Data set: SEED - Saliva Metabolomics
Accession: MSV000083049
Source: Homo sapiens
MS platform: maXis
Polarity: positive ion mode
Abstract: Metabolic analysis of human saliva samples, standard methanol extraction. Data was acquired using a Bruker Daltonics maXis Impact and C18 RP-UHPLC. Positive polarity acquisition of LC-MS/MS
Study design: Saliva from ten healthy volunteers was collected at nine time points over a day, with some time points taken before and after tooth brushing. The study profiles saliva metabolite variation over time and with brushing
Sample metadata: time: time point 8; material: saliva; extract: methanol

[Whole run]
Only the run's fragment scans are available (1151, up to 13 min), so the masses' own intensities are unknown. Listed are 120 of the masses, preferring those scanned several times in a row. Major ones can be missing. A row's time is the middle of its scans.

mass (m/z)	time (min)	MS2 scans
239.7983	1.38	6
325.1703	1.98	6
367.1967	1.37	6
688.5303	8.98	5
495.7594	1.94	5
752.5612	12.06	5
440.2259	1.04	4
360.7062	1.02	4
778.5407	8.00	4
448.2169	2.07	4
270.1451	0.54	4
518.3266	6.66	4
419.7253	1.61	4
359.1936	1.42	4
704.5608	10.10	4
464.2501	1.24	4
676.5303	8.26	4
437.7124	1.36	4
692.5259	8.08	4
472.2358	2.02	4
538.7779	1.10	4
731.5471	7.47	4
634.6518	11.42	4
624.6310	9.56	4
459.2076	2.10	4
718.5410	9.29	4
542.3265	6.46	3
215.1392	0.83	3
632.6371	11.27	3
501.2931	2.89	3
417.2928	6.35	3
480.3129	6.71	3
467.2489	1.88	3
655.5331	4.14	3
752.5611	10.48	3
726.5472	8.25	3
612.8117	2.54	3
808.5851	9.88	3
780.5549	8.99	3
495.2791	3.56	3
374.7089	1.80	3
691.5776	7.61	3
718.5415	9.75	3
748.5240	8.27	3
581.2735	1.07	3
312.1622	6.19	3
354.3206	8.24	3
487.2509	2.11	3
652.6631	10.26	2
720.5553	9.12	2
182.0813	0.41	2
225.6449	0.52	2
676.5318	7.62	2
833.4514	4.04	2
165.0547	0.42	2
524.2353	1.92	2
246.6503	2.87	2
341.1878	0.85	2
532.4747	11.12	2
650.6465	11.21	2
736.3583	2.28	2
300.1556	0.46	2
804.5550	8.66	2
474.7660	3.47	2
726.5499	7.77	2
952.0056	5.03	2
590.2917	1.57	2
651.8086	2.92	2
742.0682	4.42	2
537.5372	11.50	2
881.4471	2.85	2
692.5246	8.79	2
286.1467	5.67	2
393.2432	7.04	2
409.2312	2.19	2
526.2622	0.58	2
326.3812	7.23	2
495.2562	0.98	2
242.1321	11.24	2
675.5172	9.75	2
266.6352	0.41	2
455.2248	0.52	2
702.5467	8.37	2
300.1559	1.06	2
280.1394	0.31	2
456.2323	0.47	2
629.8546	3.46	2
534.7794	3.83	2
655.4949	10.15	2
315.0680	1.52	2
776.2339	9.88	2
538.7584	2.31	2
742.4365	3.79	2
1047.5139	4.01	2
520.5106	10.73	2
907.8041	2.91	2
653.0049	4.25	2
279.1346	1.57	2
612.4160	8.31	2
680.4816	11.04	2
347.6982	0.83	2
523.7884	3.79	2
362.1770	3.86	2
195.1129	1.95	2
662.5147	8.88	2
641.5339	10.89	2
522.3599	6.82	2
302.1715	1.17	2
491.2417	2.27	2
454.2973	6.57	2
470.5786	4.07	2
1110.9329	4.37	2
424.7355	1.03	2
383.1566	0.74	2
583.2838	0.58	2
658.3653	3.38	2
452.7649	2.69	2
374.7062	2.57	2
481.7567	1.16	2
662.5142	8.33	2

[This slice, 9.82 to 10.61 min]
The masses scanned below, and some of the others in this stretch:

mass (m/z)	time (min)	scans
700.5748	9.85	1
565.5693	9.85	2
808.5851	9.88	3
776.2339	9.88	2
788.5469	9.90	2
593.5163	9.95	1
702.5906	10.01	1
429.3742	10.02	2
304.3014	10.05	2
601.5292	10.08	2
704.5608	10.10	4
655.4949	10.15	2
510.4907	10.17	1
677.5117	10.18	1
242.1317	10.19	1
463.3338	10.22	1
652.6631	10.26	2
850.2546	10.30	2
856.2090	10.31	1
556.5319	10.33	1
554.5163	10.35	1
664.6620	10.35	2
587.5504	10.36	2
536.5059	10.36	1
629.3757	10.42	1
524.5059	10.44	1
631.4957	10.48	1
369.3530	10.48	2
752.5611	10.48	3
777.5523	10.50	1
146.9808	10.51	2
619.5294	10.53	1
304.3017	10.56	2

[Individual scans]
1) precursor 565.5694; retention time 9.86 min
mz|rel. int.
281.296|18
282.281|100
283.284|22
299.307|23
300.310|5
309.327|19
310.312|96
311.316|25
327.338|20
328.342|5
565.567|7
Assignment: [M+H]+ of C36H72N2O2; probably N-[2-(hexadecanoylamino)ethyl]octadecanamide, CCCCCCCCCCCCCCCCCC(=O)NCCNC(=O)CCCCCCCCCCCCCCC or a near isomer.
Fragment ions:
  281.296: C18H37N2+
  282.281: C18H36NO+
  299.307: C18H39N2O+
  309.327: C20H41N2+
  310.312: C20H40NO+
  327.338: C20H43N2O+
  565.567: C36H73N2O2+ (precursor)

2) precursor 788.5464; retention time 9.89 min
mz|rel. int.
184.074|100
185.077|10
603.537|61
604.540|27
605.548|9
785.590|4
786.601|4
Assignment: Level 3: PS 36:2 | C42H78NO10P | [M+H]+.
Fragment ions:
  603.537: C39H71O4+

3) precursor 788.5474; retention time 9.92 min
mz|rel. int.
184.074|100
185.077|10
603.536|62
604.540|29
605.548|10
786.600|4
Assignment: phosphatidylserine; PS 36:2; C42H78NO10P; [M+H]+.
Fragment ions:
  603.536: C39H71O4+

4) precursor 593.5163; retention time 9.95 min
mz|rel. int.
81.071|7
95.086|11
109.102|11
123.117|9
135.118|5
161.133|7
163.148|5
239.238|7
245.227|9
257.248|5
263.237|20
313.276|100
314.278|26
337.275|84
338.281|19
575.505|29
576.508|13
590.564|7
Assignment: Tentative composition C37H69O5+.
Fragment ions:
  81.071: C6H9+
  95.086: C7H11+
  109.102: C8H13+
  123.117: C9H15+
  135.118: C10H15+
  161.133: C12H17+
  163.148: C12H19+
  239.238: C16H31O+
  245.227: C18H29+
  257.248: C16H33O2+
  263.237: C18H31O+
  313.276: C19H37O3+
  337.275: C21H37O3+
  575.505: C37H67O4+

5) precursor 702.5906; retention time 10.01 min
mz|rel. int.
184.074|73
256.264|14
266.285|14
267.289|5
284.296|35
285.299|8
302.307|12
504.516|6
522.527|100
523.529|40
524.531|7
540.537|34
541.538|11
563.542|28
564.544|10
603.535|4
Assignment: Losses from the precursor: C6H10O5 to 540.537, C6H12O6 to 522.527. No formula scored well. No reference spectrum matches.

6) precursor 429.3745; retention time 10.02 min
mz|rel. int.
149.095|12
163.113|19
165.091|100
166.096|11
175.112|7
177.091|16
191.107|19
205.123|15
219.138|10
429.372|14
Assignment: C29H49O2+; most likely C29H48O2 as [M+H]+. No structure assigned.
Fragment ions:
  149.095: C10H13O+
  163.113: C11H15O+
  165.091: C10H13O2+
  175.112: C12H15O+
  177.091: C11H13O2+
  191.107: C12H15O2+
  205.123: C13H17O2+
  219.138: C14H19O2+
  429.372: C29H49O2+ (precursor)

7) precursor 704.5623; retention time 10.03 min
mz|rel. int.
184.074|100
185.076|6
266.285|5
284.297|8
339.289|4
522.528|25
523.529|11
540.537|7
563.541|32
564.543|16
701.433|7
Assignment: Tentative composition C39H79NO7P+.
Fragment ions:
  184.074: C5H15NO4P+
  266.285: C18H36N+
  284.297: C18H38NO+
  339.289: C21H39O3+
  522.528: C34H68NO2+
  540.537: C34H70NO3+
  563.541: C37H71O3+

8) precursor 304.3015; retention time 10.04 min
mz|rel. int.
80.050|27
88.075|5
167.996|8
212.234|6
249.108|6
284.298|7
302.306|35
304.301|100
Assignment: Tentative composition C21H38N+.

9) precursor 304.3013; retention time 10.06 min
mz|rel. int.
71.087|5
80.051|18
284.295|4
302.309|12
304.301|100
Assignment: [M]+ of C21H38N; probably Cetylpyridinium, CCCCCCCCCCCCCCCC[n+]1ccccc1 or a near isomer.
Fragment ions:
  71.087: C5H11+
  80.051: C5H6N+
  304.301: C21H38N+ (precursor)
Ranked candidates for C21H38N [M]+:
  Cetylpyridinium, CCCCCCCCCCCCCCCC[n+]1ccccc1 (46%)
  other (54%)

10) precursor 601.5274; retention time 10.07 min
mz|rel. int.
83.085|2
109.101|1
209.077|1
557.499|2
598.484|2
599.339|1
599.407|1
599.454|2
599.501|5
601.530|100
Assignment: Likely inorganic or metal-containing ion. This scan alone may not settle the call.

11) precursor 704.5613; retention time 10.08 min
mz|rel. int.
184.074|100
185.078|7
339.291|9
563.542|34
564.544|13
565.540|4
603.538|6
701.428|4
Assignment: Tentative composition C39H79NO7P+.
Fragment ions:
  184.074: C5H15NO4P+
  339.291: C21H39O3+
  563.542: C37H71O3+
  603.538: C39H71O4+

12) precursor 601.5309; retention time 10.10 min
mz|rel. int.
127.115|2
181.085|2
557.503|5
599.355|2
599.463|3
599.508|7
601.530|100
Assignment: Likely inorganic or metal-containing ion. This scan alone may not settle the call.

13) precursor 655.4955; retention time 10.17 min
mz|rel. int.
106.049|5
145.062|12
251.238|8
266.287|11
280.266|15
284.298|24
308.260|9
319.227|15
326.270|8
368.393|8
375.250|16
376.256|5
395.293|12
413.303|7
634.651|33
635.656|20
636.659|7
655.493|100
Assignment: By mass alone: 106.049 C3H8NO3+. No formula scored well. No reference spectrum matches.

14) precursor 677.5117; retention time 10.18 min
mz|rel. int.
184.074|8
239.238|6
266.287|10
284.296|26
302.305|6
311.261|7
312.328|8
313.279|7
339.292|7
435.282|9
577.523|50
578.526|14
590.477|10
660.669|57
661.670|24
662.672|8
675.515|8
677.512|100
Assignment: C37H70N2NaO7+; most likely C37H70N2O7 as [M+Na]+. No structure assigned. This scan alone may not settle the call.
Fragment ions:
  239.238: C16H31O+
  266.287: C18H36N+
  284.296: C18H38NO+
  302.305: C18H40NO2+
  311.261: C19H35O3+
  312.328: C20H42NO+
  435.282: C22H40N2NaO5+
  677.512: C37H70N2NaO7+ (precursor)
Ranked candidates for C37H70N2O7 [M+Na]+:
  CC(C)CCCCCCCCCCCC(=O)OC(CCCCCCCCCCCC(C)C)CC(=O)NCC(=O)NC(CO)C(=O)O (43%)
  NAGlySer 15:0/17:0, CCCCCCCCCCCCCCC(=O)OC(CCCCCCCC)CCCCCCCC(=O)NCC(=O)NC(CO)C(=O)O (6%)
  CCCC(C)CCCCCCCCCC(CC(=O)NCC(=O)NC(CO)C(=O)O)OC(=O)CCCCCCCCCCCC(C)C (4%)
  other (47%)

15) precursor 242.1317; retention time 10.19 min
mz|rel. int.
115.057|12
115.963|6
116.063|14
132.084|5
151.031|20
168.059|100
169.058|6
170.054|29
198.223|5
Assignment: [M+H]+ of C13H20ClNO; best candidate, uncertain: threo-Dihydrobupropion, CC(NC(C)(C)C)C(O)c1cccc(Cl)c1. Likely class: Benzene and substituted derivatives.
Fragment ions:
  168.059: C9H11ClN+
Ranked candidates for C13H20ClNO [M+H]+:
  threo-Dihydrobupropion, CC(NC(C)(C)C)C(O)c1cccc(Cl)c1 (54%)
  other (46%)

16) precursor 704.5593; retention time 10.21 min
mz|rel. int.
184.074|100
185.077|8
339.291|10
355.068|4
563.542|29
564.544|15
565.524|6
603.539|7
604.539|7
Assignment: Tentative composition C39H79NO7P+.
Fragment ions:
  184.074: C5H15NO4P+
  339.291: C21H39O3+
  563.542: C37H71O3+
  565.524: C36H69O4+
  603.539: C39H71O4+

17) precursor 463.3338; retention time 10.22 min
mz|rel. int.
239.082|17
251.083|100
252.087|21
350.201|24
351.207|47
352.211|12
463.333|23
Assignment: [M+H]+ of C30H42N2O2; a weak lead is 1,4-bis(octylamino)anthracene-9,10-dione, CCCCCCCCNc1ccc(NCCCCCCCC)c2c1C(=O)c1ccccc1C2=O or something close to it.
Fragment ions:
  239.082: C14H11N2O2+
  251.083: C15H11N2O2+
  351.207: C22H27N2O2+
  463.333: C30H43N2O2+ (precursor)
Ranked candidates for C30H42N2O2 [M+H]+:
  1,4-bis(octylamino)anthracene-9,10-dione, CCCCCCCCNc1ccc(NCCCCCCCC)c2c1C(=O)c1ccccc1C2=O (26%)
  1,4-bis(2-ethylhexylamino)anthracene-9,10-dione, CCCCC(CC)CNc1ccc(NCC(CC)CCCC)c2c1C(=O)c1ccccc1C2=O (26%)
  other (48%)

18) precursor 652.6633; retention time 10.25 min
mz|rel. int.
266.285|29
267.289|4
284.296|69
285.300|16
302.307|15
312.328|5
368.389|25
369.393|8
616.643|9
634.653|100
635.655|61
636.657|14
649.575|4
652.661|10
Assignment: Cer 42:0;O2, C42H85NO3, [M+H]+ (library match). Sum composition; the individual chains are not resolved.
Fragment ions:
  266.285: C18H36N+
  284.296: C18H38NO+
  302.307: C18H40NO2+
  312.328: C20H42NO+
  368.389: C24H50NO+
  616.643: C42H82NO+
  634.653: C42H84NO2+
  652.661: C42H86NO3+ (precursor)

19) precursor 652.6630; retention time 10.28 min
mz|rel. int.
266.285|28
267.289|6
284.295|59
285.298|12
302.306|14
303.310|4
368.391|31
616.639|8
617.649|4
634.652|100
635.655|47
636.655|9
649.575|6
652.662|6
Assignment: Lipid Cer 42:0;O2 (C42H85NO3, [M+H]+), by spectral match. Sum composition; the individual chains are not resolved.
Fragment ions:
  266.285: C18H36N+
  284.295: C18H38NO+
  302.306: C18H40NO2+
  368.391: C24H50NO+
  616.639: C42H82NO+
  634.652: C42H84NO2+
  652.662: C42H86NO3+ (precursor)

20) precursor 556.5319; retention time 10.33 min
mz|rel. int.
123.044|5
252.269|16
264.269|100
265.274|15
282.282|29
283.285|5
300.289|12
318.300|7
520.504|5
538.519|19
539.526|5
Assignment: Tentatively the lipid Cer 34:0;O3 (C34H69NO4, [M+H]+).
Fragment ions:
  123.044: C7H7O2+
  252.269: C17H34N+
  264.269: C18H34N+
  282.282: C18H36NO+
  300.289: C18H38NO2+
  318.300: C18H40NO3+
  538.519: C34H68NO3+

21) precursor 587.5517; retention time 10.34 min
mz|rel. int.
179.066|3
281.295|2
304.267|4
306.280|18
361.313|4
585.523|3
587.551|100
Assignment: Ranked ion formulas (unconfirmed): C38H71N2O2+ 0.68. The first would be C38H70N2O2 as [M+H]+. Under C38H71N2O2+: fragments: 361.313 C24H41O2+, 306.280 C20H36NO+, 304.267 C20H34NO+, 281.295 C18H37N2+. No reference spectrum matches.

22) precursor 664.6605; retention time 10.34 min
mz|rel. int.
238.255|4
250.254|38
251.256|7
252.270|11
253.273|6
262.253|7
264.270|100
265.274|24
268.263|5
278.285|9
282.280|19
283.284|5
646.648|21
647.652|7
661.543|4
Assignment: ceramide; Cer 43:1;O2; C43H85NO3; [M+H]+. Only the total of carbons and double bonds is known.
Fragment ions:
  238.255: C16H32N+
  250.254: C17H32N+
  252.270: C17H34N+
  262.253: C18H32N+
  264.270: C18H34N+
  268.263: C17H34NO+
  278.285: C19H36N+
  282.280: C18H36NO+
  646.648: C43H84NO2+

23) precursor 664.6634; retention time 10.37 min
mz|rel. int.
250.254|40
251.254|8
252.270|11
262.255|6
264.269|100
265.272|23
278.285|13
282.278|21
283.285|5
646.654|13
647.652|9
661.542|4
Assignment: [M+H]+ of Cer 43:1;O2, C43H85NO3 (rule-based lipid annotation).
Fragment ions:
  250.254: C17H32N+
  252.270: C17H34N+
  262.255: C18H32N+
  264.269: C18H34N+
  278.285: C19H36N+
  282.278: C18H36NO+
  646.654: C43H84NO2+

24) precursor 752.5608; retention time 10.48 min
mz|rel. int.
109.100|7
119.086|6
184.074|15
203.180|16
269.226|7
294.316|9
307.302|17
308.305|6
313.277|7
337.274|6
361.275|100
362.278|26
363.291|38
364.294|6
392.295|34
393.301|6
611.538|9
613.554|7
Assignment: The ion is C43H79NO7P+.
Fragment ions:
  109.100: C8H13+
  119.086: C9H11+
  203.180: C15H23+
  269.226: C20H29+
  294.316: C20H40N+
  307.302: C21H39O+
  337.274: C21H37O3+
  361.275: C23H37O3+
  363.291: C23H39O3+
  611.538: C41H71O3+

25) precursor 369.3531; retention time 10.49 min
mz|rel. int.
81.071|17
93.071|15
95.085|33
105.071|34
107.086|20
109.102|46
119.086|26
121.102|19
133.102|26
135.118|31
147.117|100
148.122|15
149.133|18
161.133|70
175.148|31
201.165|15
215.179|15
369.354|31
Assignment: The ion is C27H45+.
Fragment ions:
  81.071: C6H9+
  93.071: C7H9+
  95.085: C7H11+
  105.071: C8H9+
  107.086: C8H11+
  109.102: C8H13+
  119.086: C9H11+
  121.102: C9H13+
  133.102: C10H13+
  135.118: C10H15+
  147.117: C11H15+
  149.133: C11H17+
  161.133: C12H17+
  175.148: C13H19+
  201.165: C15H21+
  215.179: C16H23+
  369.354: C27H45+ (precursor)

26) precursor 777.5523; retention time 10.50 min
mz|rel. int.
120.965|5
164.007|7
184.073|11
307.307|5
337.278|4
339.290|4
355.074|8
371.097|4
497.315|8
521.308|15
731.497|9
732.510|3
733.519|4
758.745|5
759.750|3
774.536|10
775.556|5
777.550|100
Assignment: No formula scored well. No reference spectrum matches.

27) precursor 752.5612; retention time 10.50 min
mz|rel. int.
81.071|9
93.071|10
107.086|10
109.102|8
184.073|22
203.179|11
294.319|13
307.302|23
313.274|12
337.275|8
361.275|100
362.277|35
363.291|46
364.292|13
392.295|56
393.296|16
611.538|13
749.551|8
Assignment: The ion is C43H79NO7P+.
Fragment ions:
  81.071: C6H9+
  93.071: C7H9+
  107.086: C8H11+
  109.102: C8H13+
  184.073: C5H15NO4P+
  203.179: C15H23+
  294.319: C20H40N+
  307.302: C21H39O+
  313.274: C19H37O3+
  337.275: C21H37O3+
  361.275: C23H37O3+
  363.291: C23H39O3+

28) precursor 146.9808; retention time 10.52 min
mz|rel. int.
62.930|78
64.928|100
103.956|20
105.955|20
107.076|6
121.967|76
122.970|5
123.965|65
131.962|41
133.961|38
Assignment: Likely inorganic or metal-containing ion.

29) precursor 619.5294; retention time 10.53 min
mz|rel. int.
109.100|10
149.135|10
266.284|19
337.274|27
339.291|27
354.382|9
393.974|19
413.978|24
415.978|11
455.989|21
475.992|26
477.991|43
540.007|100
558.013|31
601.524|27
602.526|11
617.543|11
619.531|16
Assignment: Tentative composition C39H71O5+. Some main peaks are unassigned, so the spectrum may be mixed.

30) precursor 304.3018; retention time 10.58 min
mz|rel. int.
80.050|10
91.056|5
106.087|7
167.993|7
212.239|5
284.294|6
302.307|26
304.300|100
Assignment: Tentative composition C21H38N+.

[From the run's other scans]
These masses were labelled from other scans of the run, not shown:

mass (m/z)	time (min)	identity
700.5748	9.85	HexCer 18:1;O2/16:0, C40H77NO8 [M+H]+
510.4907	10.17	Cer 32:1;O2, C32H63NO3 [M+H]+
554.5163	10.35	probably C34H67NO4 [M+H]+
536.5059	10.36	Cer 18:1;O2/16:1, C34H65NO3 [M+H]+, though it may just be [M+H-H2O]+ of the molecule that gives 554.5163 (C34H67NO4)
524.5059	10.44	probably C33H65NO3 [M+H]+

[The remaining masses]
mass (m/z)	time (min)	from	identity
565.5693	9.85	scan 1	likely N-[2-(hexadecanoylamino)ethyl]octadecanamide or an isomer, C36H72N2O2 [M+H]+, usually a lab contaminant
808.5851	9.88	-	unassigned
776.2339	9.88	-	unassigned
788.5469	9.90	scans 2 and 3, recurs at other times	PS 36:2, C42H78NO10P [M+H]+ (perhaps background, or a peak's tail)
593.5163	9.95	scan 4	tentatively C37H69O5+
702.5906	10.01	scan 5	unassigned
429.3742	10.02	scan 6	probably C29H48O2 [M+H]+
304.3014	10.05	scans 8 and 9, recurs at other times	likely Cetylpyridinium or an isomer, C21H38N [M]+, usually a lab contaminant (perhaps background, or a peak's tail)
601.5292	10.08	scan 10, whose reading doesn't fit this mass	unassigned
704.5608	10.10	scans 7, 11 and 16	tentatively C39H79NO7P+
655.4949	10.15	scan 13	unassigned
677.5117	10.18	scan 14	probably C37H70N2O7 [M+Na]+
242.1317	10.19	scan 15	tentatively threo-Dihydrobupropion, C13H20ClNO [M+H]+
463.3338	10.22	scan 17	tentatively 1,4-bis(octylamino)anthracene-9,10-dione or an isomer, C30H42N2O2 [M+H]+, usually a lab contaminant
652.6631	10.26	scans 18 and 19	putatively Cer 42:0;O2, C42H85NO3 [M+H]+
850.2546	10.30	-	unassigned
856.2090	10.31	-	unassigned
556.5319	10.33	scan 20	tentatively Cer 34:0;O3, C34H69NO4 [M+H]+
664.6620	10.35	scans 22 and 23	Cer 43:1;O2, C43H85NO3 [M+H]+
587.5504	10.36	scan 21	unassigned
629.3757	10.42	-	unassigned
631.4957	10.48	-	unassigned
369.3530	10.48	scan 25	C27H45+
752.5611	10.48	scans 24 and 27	C43H79NO7P+
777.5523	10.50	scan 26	unassigned
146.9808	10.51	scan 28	probably an inorganic or metal-containing ion
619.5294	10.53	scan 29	tentatively C39H71O5+ (the spectrum may be mixed)
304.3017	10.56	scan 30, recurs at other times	tentatively C21H38N+ (perhaps background, or a peak's tail)